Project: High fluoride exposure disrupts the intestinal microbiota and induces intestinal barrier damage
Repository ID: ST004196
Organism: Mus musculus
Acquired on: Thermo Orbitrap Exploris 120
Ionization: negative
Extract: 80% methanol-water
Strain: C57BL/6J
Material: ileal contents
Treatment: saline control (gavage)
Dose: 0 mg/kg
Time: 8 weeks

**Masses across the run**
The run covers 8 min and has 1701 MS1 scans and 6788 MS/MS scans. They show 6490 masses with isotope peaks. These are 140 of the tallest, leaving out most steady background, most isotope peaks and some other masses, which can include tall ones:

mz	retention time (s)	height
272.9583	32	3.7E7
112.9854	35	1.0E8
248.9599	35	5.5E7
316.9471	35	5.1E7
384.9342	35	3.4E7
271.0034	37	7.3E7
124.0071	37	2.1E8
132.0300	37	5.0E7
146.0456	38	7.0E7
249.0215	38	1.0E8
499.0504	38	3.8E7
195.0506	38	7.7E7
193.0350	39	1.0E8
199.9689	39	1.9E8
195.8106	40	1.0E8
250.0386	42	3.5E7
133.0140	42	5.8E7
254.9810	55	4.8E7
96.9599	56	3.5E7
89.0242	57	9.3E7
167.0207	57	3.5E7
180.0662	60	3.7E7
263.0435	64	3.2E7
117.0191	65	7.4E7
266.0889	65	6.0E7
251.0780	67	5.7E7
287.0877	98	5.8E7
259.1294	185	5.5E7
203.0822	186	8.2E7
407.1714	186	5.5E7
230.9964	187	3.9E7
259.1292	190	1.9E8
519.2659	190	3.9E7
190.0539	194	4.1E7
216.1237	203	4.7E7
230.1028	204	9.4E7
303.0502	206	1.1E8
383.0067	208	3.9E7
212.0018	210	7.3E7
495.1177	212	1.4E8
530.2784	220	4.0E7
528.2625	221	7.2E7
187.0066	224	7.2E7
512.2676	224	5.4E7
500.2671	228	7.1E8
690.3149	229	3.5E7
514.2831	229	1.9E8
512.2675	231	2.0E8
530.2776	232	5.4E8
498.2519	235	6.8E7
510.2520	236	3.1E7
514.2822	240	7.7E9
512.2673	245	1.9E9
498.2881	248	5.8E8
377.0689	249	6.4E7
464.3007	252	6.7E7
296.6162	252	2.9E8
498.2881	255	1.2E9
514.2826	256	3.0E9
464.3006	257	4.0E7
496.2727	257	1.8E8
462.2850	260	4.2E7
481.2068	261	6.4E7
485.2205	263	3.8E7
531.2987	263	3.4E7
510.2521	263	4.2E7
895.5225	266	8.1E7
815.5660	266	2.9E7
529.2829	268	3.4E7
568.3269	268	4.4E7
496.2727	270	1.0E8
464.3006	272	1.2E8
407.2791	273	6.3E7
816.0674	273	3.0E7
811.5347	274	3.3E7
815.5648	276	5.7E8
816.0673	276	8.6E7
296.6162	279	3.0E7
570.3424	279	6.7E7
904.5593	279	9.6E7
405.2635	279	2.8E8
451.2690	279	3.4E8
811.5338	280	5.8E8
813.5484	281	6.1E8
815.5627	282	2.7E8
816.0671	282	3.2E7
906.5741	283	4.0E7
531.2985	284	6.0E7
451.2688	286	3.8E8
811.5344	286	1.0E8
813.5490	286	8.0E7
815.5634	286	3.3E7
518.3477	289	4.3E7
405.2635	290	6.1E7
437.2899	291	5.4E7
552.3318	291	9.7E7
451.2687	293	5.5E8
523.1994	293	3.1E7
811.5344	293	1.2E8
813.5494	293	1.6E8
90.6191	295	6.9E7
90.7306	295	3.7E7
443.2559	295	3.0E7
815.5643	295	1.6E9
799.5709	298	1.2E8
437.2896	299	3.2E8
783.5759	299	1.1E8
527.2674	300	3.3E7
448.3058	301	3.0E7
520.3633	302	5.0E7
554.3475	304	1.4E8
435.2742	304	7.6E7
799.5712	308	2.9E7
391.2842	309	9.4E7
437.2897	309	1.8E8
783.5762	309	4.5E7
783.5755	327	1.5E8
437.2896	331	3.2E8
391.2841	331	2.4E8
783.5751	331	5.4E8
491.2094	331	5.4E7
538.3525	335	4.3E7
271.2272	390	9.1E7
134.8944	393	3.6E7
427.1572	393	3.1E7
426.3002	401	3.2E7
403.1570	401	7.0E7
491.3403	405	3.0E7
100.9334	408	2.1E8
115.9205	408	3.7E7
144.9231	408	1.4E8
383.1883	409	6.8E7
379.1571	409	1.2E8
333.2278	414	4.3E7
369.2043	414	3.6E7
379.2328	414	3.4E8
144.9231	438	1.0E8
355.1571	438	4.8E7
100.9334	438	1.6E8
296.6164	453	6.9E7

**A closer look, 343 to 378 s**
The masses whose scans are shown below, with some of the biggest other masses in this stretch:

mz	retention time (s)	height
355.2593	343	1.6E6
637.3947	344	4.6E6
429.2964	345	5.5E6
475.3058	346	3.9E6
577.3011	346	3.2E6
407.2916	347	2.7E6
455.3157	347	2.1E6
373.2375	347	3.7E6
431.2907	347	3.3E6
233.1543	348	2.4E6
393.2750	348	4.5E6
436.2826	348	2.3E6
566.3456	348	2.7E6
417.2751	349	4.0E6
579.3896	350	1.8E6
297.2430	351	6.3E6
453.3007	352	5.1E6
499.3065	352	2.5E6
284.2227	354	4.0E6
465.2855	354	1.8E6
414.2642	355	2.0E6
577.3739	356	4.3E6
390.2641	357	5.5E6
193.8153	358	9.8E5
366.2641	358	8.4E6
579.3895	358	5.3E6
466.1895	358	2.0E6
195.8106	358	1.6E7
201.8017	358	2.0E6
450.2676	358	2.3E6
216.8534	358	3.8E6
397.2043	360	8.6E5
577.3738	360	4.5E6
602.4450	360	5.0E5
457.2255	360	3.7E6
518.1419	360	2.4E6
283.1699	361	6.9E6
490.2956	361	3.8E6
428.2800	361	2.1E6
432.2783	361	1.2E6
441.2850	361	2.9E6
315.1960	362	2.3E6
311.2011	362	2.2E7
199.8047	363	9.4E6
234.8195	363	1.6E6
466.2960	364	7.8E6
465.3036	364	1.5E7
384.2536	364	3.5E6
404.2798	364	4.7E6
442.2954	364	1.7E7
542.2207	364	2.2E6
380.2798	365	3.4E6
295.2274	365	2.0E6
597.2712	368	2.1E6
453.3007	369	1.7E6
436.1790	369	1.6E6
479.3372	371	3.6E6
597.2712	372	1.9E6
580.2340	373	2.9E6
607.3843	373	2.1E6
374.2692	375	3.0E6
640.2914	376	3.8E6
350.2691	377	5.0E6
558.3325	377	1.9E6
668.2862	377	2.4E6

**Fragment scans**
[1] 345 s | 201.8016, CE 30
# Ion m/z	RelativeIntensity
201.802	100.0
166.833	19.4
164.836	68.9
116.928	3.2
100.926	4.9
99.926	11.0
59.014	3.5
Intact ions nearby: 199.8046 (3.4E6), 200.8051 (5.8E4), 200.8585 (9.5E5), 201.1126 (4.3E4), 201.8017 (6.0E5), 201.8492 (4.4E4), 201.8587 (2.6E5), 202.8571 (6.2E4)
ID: Reads as inorganic or metal-containing ion.

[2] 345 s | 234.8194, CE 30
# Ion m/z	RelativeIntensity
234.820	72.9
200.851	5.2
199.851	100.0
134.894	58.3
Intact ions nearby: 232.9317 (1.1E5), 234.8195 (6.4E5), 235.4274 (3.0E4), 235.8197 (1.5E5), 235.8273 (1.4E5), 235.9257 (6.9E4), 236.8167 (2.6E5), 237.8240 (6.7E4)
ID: Reads as inorganic or metal-containing ion.

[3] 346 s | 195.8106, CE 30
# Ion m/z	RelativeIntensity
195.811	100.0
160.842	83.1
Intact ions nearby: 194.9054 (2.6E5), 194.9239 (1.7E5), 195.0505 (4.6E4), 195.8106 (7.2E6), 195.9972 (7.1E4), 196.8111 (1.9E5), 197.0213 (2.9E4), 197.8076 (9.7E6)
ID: Reads as inorganic or metal-containing ion.

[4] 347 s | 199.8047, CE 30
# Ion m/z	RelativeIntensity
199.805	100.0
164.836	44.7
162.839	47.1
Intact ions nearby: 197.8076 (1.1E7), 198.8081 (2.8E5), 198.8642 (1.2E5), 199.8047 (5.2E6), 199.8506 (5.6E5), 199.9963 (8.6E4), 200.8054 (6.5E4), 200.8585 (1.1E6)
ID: Reads as inorganic or metal-containing ion. This scan alone may not settle the call.

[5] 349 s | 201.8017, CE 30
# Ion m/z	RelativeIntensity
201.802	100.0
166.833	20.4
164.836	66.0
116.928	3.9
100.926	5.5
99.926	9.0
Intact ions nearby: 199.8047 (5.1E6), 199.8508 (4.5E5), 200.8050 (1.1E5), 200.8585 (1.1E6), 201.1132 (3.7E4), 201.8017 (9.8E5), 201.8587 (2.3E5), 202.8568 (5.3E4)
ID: Reads as inorganic or metal-containing ion.

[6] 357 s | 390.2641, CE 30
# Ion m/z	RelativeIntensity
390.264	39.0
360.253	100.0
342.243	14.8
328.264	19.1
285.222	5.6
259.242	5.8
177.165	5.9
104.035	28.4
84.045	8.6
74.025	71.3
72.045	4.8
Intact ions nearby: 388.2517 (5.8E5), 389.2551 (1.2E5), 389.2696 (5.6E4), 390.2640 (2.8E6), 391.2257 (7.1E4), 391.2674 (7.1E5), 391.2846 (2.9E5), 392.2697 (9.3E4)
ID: A weak lead: FA 20:4 amide of serine, C23H37NO4, [M-H]-.
Assigned peaks: 72.045 C3H6NO-; 74.025 C2H4NO2-; 84.045 C4H6NO-; 104.035 C3H6NO3-; 177.165 C13H21-; 259.242 C19H31-; 285.222 C20H29O-; 328.264 C22H34NO- (CH2O3 lost); 342.243 C22H32NO2- (CH4O2 lost); 360.253 C22H34NO3- (CH2O lost); 390.264 C23H36NO4- precursor

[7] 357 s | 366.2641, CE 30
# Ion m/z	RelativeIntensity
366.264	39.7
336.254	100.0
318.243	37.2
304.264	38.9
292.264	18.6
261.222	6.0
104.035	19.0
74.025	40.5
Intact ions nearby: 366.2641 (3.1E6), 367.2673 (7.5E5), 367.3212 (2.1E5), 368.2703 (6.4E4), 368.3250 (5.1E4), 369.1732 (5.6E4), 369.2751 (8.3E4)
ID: A weak lead: FA 18:2 amide of serine, C21H37NO4, [M-H]-.
Assigned peaks: 74.025 C2H4NO2-; 104.035 C3H6NO3-; 261.222 C18H29O-; 292.264 C19H34NO- (C2H2O3 lost); 304.264 C20H34NO- (CH2O3 lost); 318.243 C20H32NO2- (CH4O2 lost); 336.254 C20H34NO3- (CH2O lost); 366.264 C21H36NO4- precursor

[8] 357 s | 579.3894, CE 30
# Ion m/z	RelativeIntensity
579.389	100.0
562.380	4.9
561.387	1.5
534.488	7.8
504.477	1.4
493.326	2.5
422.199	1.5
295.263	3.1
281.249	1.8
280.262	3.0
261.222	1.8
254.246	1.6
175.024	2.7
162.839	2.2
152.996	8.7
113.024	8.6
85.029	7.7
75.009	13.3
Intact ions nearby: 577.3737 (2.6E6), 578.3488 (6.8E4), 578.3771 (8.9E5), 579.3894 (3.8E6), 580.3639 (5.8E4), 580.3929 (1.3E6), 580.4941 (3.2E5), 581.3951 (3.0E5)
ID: Ion formula probably C33H55O8-.
Assigned peaks: 75.009 C2H3O3-; 85.029 C4H5O2-; 113.024 C5H5O3-; 175.024 C6H7O6-; 261.222 C18H29O-; 281.249 C18H33O2-; 295.263 C19H35O2-; 579.389 C33H55O8- precursor

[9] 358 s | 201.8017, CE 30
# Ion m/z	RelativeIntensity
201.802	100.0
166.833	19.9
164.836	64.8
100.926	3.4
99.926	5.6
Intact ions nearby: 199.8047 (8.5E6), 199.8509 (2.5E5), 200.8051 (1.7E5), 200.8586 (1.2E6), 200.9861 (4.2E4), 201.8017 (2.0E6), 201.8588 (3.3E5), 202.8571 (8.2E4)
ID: Reads as inorganic or metal-containing ion.

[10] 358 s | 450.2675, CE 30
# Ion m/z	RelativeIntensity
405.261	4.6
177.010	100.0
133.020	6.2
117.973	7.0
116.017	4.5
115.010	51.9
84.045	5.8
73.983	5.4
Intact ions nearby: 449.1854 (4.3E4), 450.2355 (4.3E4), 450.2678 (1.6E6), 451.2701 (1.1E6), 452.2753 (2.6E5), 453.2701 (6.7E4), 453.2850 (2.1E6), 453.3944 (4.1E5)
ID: Formula: undetermined. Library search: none.

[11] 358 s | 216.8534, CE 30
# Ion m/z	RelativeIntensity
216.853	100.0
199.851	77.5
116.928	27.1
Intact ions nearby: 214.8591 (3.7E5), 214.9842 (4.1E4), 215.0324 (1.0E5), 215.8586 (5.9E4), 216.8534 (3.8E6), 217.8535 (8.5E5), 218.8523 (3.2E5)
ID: Reads as inorganic or metal-containing ion.

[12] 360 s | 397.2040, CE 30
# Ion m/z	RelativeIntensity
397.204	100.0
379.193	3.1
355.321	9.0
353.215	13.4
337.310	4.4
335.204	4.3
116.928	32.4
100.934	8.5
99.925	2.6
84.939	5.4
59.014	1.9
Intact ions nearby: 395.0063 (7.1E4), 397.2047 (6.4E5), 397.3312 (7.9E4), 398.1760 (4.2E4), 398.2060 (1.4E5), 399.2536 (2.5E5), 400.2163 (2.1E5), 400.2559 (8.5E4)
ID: Precursor loses CO2 to 353.215. Formula: undetermined. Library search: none.

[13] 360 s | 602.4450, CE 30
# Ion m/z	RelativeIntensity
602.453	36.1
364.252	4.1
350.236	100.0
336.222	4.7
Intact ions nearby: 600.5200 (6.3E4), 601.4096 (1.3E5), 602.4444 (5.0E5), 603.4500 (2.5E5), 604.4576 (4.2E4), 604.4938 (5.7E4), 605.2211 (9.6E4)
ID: Likely formula C33H65NO6S ([M-H]-, ion C33H64NO6S-). Class: Fatty Acyls.
Assigned peaks: 350.236 C17H36NO4S-; 364.252 C18H38NO4S-

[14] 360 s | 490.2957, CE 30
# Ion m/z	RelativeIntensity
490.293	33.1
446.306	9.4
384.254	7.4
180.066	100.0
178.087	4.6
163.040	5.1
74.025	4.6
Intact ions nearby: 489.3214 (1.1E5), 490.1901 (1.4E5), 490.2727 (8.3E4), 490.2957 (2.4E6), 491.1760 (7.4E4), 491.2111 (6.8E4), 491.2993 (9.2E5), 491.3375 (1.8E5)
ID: Likely formula C31H41NO4 ([M-H]-, ion C31H40NO4-). Class: Carboxylic acids and derivatives.
Assigned peaks: 74.025 C2H4NO2-; 163.040 C9H7O3-; 178.087 C10H12NO2-; 180.066 C9H10NO3-; 384.254 C24H34NO3-; 446.306 C30H40NO2- (CO2 lost); 490.293 C31H40NO4- precursor

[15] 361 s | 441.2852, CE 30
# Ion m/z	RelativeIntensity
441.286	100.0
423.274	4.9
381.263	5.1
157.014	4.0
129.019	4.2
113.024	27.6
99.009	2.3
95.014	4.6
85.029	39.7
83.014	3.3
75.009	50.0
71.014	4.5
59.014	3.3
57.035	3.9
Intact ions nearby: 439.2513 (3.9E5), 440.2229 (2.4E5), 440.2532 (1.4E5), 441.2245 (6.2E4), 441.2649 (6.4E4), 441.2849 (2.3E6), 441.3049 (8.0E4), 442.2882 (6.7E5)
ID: Composition C24H41O7-; not identified further.
Assigned peaks: 57.035 C3H5O-; 59.014 C2H3O2-; 71.014 C3H3O2-; 75.009 C2H3O3-; 83.014 C4H3O2-; 85.029 C4H5O2-; 95.014 C5H3O2-; 99.009 C4H3O3-; 113.024 C5H5O3-; 129.019 C5H5O4-; 157.014 C6H5O5-; 381.263 C22H37O5- (C2H4O2 lost); 423.274 C24H39O6- (H2O lost); 441.286 C24H41O7- precursor

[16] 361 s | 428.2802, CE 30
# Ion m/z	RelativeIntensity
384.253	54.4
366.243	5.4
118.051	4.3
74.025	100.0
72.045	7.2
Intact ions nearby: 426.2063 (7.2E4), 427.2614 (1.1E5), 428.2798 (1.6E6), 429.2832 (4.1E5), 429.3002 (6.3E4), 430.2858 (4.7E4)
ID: Likely formula C26H39NO4 ([M-H]-, ion C26H38NO4-). Class: Carboxylic acids and derivatives.
Assigned peaks: 72.045 C3H6NO-; 74.025 C2H4NO2-; 118.051 C4H8NO3-; 366.243 C24H32NO2- (C2H6O2 lost); 384.253 C24H34NO3- (C2H4O lost)

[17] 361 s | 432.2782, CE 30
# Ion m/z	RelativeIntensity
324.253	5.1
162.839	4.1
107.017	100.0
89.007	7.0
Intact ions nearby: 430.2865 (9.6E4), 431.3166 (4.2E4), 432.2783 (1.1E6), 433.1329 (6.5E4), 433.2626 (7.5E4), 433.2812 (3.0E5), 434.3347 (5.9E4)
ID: Likely formula C22H43NO5S ([M-H]-, ion C22H42NO5S-).
Chance of each structure for C22H43NO5S [M-H]-: CCCCCCCCCCCCCCCC(=O)NC(CSCC(O)CO)C(=O)O: 0.49; CCCCCCCCCCCCCCCC(=O)NC(CSC(CO)CO)C(=O)O: 0.06; something else: 0.45
Assigned peaks: 89.007 C3H5OS-; 107.017 C3H7O2S-; 324.253 C19H34NO3-

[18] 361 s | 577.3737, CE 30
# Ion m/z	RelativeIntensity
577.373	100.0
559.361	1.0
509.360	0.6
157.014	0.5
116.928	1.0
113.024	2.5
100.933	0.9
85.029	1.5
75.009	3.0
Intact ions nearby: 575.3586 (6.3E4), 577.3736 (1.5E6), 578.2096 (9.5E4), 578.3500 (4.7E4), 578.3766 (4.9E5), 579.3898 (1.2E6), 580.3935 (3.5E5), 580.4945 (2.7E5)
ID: Likely formula C33H54O8 ([M-H]-, ion C33H53O8-).
Chance of each structure for C33H54O8 [M-H]-: CC(C)CC(=O)CC(C)C1CCC2C3CCC4CC(OC5OC(C(=O)O)C(O)C(O)C5O)CCC4(C)C3CCC12C: 0.05; CC(CCCC(C)(C)O)C1CCC2C3CC=C4CC(OC5OC(C(=O)O)C(O)C(O)C5O)CCC4(C)C3CCC12C (in silico): 0.05; something else: 0.90
Assigned peaks: 75.009 C2H3O3-; 85.029 C4H5O2-; 113.024 C5H5O3-; 157.014 C6H5O5-; 559.361 C33H51O7- (H2O lost); 577.373 C33H53O8- precursor

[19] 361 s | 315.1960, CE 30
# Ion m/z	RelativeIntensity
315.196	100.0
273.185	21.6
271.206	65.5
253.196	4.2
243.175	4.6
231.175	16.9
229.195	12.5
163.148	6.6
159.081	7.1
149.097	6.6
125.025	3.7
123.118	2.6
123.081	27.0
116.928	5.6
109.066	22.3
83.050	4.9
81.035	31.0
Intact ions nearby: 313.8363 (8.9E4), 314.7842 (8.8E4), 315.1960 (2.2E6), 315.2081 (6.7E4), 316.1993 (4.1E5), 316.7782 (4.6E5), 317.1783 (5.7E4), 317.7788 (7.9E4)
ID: Likely formula C20H28O3 ([M-H]-, ion C20H27O3-).
Assigned peaks: 81.035 C5H5O-; 83.050 C5H7O-; 109.066 C7H9O-; 123.081 C8H11O-; 123.118 C9H15-; 125.025 C6H5O3-; 149.097 C10H13O-; 159.081 C11H11O-; 163.148 C12H19-; 229.195 C17H25- (C3H2O3 lost); 231.175 C16H23O- (C4H4O2 lost); 243.175 C17H23O- (C3H4O2 lost); 253.196 C19H25- (CH2O3 lost); 271.206 C19H27O- (CO2 lost); 273.185 C18H25O2- (C2H2O lost); 315.196 C20H27O3- precursor

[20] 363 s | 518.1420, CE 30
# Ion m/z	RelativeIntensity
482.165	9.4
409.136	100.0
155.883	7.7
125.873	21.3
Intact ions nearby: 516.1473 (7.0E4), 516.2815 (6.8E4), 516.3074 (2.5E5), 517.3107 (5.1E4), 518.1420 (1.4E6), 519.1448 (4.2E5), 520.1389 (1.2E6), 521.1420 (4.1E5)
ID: Candidate ion formulas, none certain: C22H29ClNO11-, score 0.08. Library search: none.

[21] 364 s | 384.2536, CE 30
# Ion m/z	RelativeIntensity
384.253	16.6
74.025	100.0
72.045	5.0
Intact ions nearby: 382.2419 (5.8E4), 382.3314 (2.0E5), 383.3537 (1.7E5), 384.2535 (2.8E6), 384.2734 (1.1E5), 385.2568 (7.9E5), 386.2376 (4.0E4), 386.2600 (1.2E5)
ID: Composition C24H34NO3-; not identified further. Class: Carboxylic acids and derivatives.
Assigned peaks: 72.045 C3H6NO-; 74.025 C2H4NO2-; 384.253 C24H34NO3- precursor

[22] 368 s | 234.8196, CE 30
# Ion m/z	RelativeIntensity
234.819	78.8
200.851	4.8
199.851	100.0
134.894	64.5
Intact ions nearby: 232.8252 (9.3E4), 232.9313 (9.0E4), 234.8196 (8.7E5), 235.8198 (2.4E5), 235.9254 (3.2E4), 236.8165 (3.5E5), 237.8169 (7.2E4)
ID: Reads as inorganic or metal-containing ion.

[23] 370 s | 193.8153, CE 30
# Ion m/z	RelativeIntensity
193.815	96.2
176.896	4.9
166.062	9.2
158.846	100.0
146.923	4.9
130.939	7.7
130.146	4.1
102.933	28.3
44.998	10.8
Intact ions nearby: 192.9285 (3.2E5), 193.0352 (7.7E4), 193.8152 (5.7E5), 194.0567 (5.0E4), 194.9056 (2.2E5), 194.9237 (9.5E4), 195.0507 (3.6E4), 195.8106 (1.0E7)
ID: Reads as inorganic or metal-containing ion.

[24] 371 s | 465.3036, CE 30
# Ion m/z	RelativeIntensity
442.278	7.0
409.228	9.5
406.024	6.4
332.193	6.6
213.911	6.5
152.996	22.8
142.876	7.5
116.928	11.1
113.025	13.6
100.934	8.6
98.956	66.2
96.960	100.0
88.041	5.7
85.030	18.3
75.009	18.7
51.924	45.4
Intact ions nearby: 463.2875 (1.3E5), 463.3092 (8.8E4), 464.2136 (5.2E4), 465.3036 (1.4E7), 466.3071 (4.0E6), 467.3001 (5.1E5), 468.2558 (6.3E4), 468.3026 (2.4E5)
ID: Likely cholesterol sulfate, CC(C)CCCC(C)C1CCC2C3CC=C4CC(OS(=O)(=O)O)CCC4(C)C3CCC12C or a close isomer (C27H46O4S, [M-H]-). Class: Steroids and steroid derivatives.
Chance of each structure for C27H46O4S [M-H]-: cholesterol sulfate, CC(C)CCCC(C)C1CCC2C3CC=C4CC(OS(=O)(=O)O)CCC4(C)C3CCC12C: 0.34; something else: 0.66
Assigned peaks: 75.009 C2H3O3-; 85.030 C4H5O2-; 96.960 HO4S-; 113.025 C5H5O3-

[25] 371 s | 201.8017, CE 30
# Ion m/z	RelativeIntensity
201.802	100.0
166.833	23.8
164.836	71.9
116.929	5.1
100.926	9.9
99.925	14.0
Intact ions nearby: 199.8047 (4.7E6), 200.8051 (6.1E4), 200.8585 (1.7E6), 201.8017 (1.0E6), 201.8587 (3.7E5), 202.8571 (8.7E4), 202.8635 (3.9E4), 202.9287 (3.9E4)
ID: Reads as inorganic or metal-containing ion.

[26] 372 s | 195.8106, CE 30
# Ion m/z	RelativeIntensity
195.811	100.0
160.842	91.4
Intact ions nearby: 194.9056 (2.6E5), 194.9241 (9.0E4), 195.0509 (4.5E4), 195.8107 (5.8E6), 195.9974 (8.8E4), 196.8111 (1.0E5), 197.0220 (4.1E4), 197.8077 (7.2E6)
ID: Reads as inorganic or metal-containing ion. This scan alone may not settle the call.

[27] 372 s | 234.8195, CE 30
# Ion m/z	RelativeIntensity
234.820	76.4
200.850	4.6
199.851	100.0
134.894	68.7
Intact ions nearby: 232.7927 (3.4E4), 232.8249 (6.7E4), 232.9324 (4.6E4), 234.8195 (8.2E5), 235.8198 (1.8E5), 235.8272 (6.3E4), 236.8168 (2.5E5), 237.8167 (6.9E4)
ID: Reads as inorganic or metal-containing ion.

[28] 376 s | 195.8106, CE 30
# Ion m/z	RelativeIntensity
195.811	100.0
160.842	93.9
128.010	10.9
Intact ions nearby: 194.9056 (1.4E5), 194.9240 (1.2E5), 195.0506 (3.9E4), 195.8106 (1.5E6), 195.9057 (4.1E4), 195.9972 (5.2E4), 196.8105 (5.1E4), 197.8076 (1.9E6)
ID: Reads as inorganic or metal-containing ion. This scan alone may not settle the call.

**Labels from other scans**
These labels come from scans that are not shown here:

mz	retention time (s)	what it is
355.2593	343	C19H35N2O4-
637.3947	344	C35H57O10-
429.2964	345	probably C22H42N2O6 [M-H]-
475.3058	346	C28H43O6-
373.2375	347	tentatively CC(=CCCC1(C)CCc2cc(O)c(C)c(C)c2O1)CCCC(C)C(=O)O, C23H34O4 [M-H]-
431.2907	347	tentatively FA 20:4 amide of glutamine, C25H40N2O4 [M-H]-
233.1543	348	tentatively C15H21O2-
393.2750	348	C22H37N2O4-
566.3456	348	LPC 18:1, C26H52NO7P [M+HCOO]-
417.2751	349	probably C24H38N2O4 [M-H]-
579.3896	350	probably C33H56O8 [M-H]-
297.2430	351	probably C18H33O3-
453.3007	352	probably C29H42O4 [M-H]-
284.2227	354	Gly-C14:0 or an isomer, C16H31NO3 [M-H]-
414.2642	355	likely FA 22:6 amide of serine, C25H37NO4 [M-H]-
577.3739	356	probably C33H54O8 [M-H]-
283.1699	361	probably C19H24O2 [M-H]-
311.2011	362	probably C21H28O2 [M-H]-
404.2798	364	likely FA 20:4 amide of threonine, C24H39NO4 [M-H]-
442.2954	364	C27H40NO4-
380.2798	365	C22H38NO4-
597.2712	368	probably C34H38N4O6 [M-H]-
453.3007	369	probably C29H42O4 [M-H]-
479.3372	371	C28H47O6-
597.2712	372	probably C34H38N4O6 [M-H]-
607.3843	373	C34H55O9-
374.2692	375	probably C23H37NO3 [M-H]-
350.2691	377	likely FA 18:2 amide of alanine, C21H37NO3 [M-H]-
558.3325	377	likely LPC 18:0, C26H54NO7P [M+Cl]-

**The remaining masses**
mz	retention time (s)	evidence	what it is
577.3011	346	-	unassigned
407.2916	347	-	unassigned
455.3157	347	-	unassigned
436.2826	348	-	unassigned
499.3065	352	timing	probably [M+HCOO]- of the molecule that gives 453.3007 (C29H42O4)
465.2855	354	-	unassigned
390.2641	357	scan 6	tentatively FA 20:4 amide of serine, C23H37NO4 [M-H]-
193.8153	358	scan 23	probably an inorganic or metal-containing ion
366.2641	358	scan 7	tentatively FA 18:2 amide of serine, C21H37NO4 [M-H]-
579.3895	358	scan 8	tentatively C33H55O8-
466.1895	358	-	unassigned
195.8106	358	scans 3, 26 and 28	probably an inorganic or metal-containing ion
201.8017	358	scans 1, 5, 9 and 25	probably an inorganic or metal-containing ion
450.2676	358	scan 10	unassigned
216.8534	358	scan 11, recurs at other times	probably an inorganic or metal-containing ion (perhaps background, or a peak's tail)
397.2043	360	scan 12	unassigned
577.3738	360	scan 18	probably C33H54O8 [M-H]-
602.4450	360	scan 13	probably C33H65NO6S [M-H]-
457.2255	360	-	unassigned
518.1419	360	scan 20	unassigned
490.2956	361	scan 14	probably C31H41NO4 [M-H]-
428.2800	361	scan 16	probably C26H39NO4 [M-H]-
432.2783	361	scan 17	probably C22H43NO5S [M-H]-
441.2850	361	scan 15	C24H41O7-
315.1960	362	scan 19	probably C20H28O3 [M-H]-
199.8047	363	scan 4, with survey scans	probably an isotope peak of 197.8076
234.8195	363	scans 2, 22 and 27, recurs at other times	probably an inorganic or metal-containing ion (perhaps background, or a peak's tail)
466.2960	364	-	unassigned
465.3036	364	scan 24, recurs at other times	likely cholesterol sulfate or an isomer, C27H46O4S [M-H]- (perhaps background, or a peak's tail)
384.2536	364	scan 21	C24H34NO3-
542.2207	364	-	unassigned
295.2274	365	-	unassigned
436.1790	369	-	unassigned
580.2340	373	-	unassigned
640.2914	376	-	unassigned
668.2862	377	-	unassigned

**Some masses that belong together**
- At 352 s, 2 masses probably come from one molecule, C29H42O4: 453.3007 [M-H]- and 499.3065 [M+HCOO]-.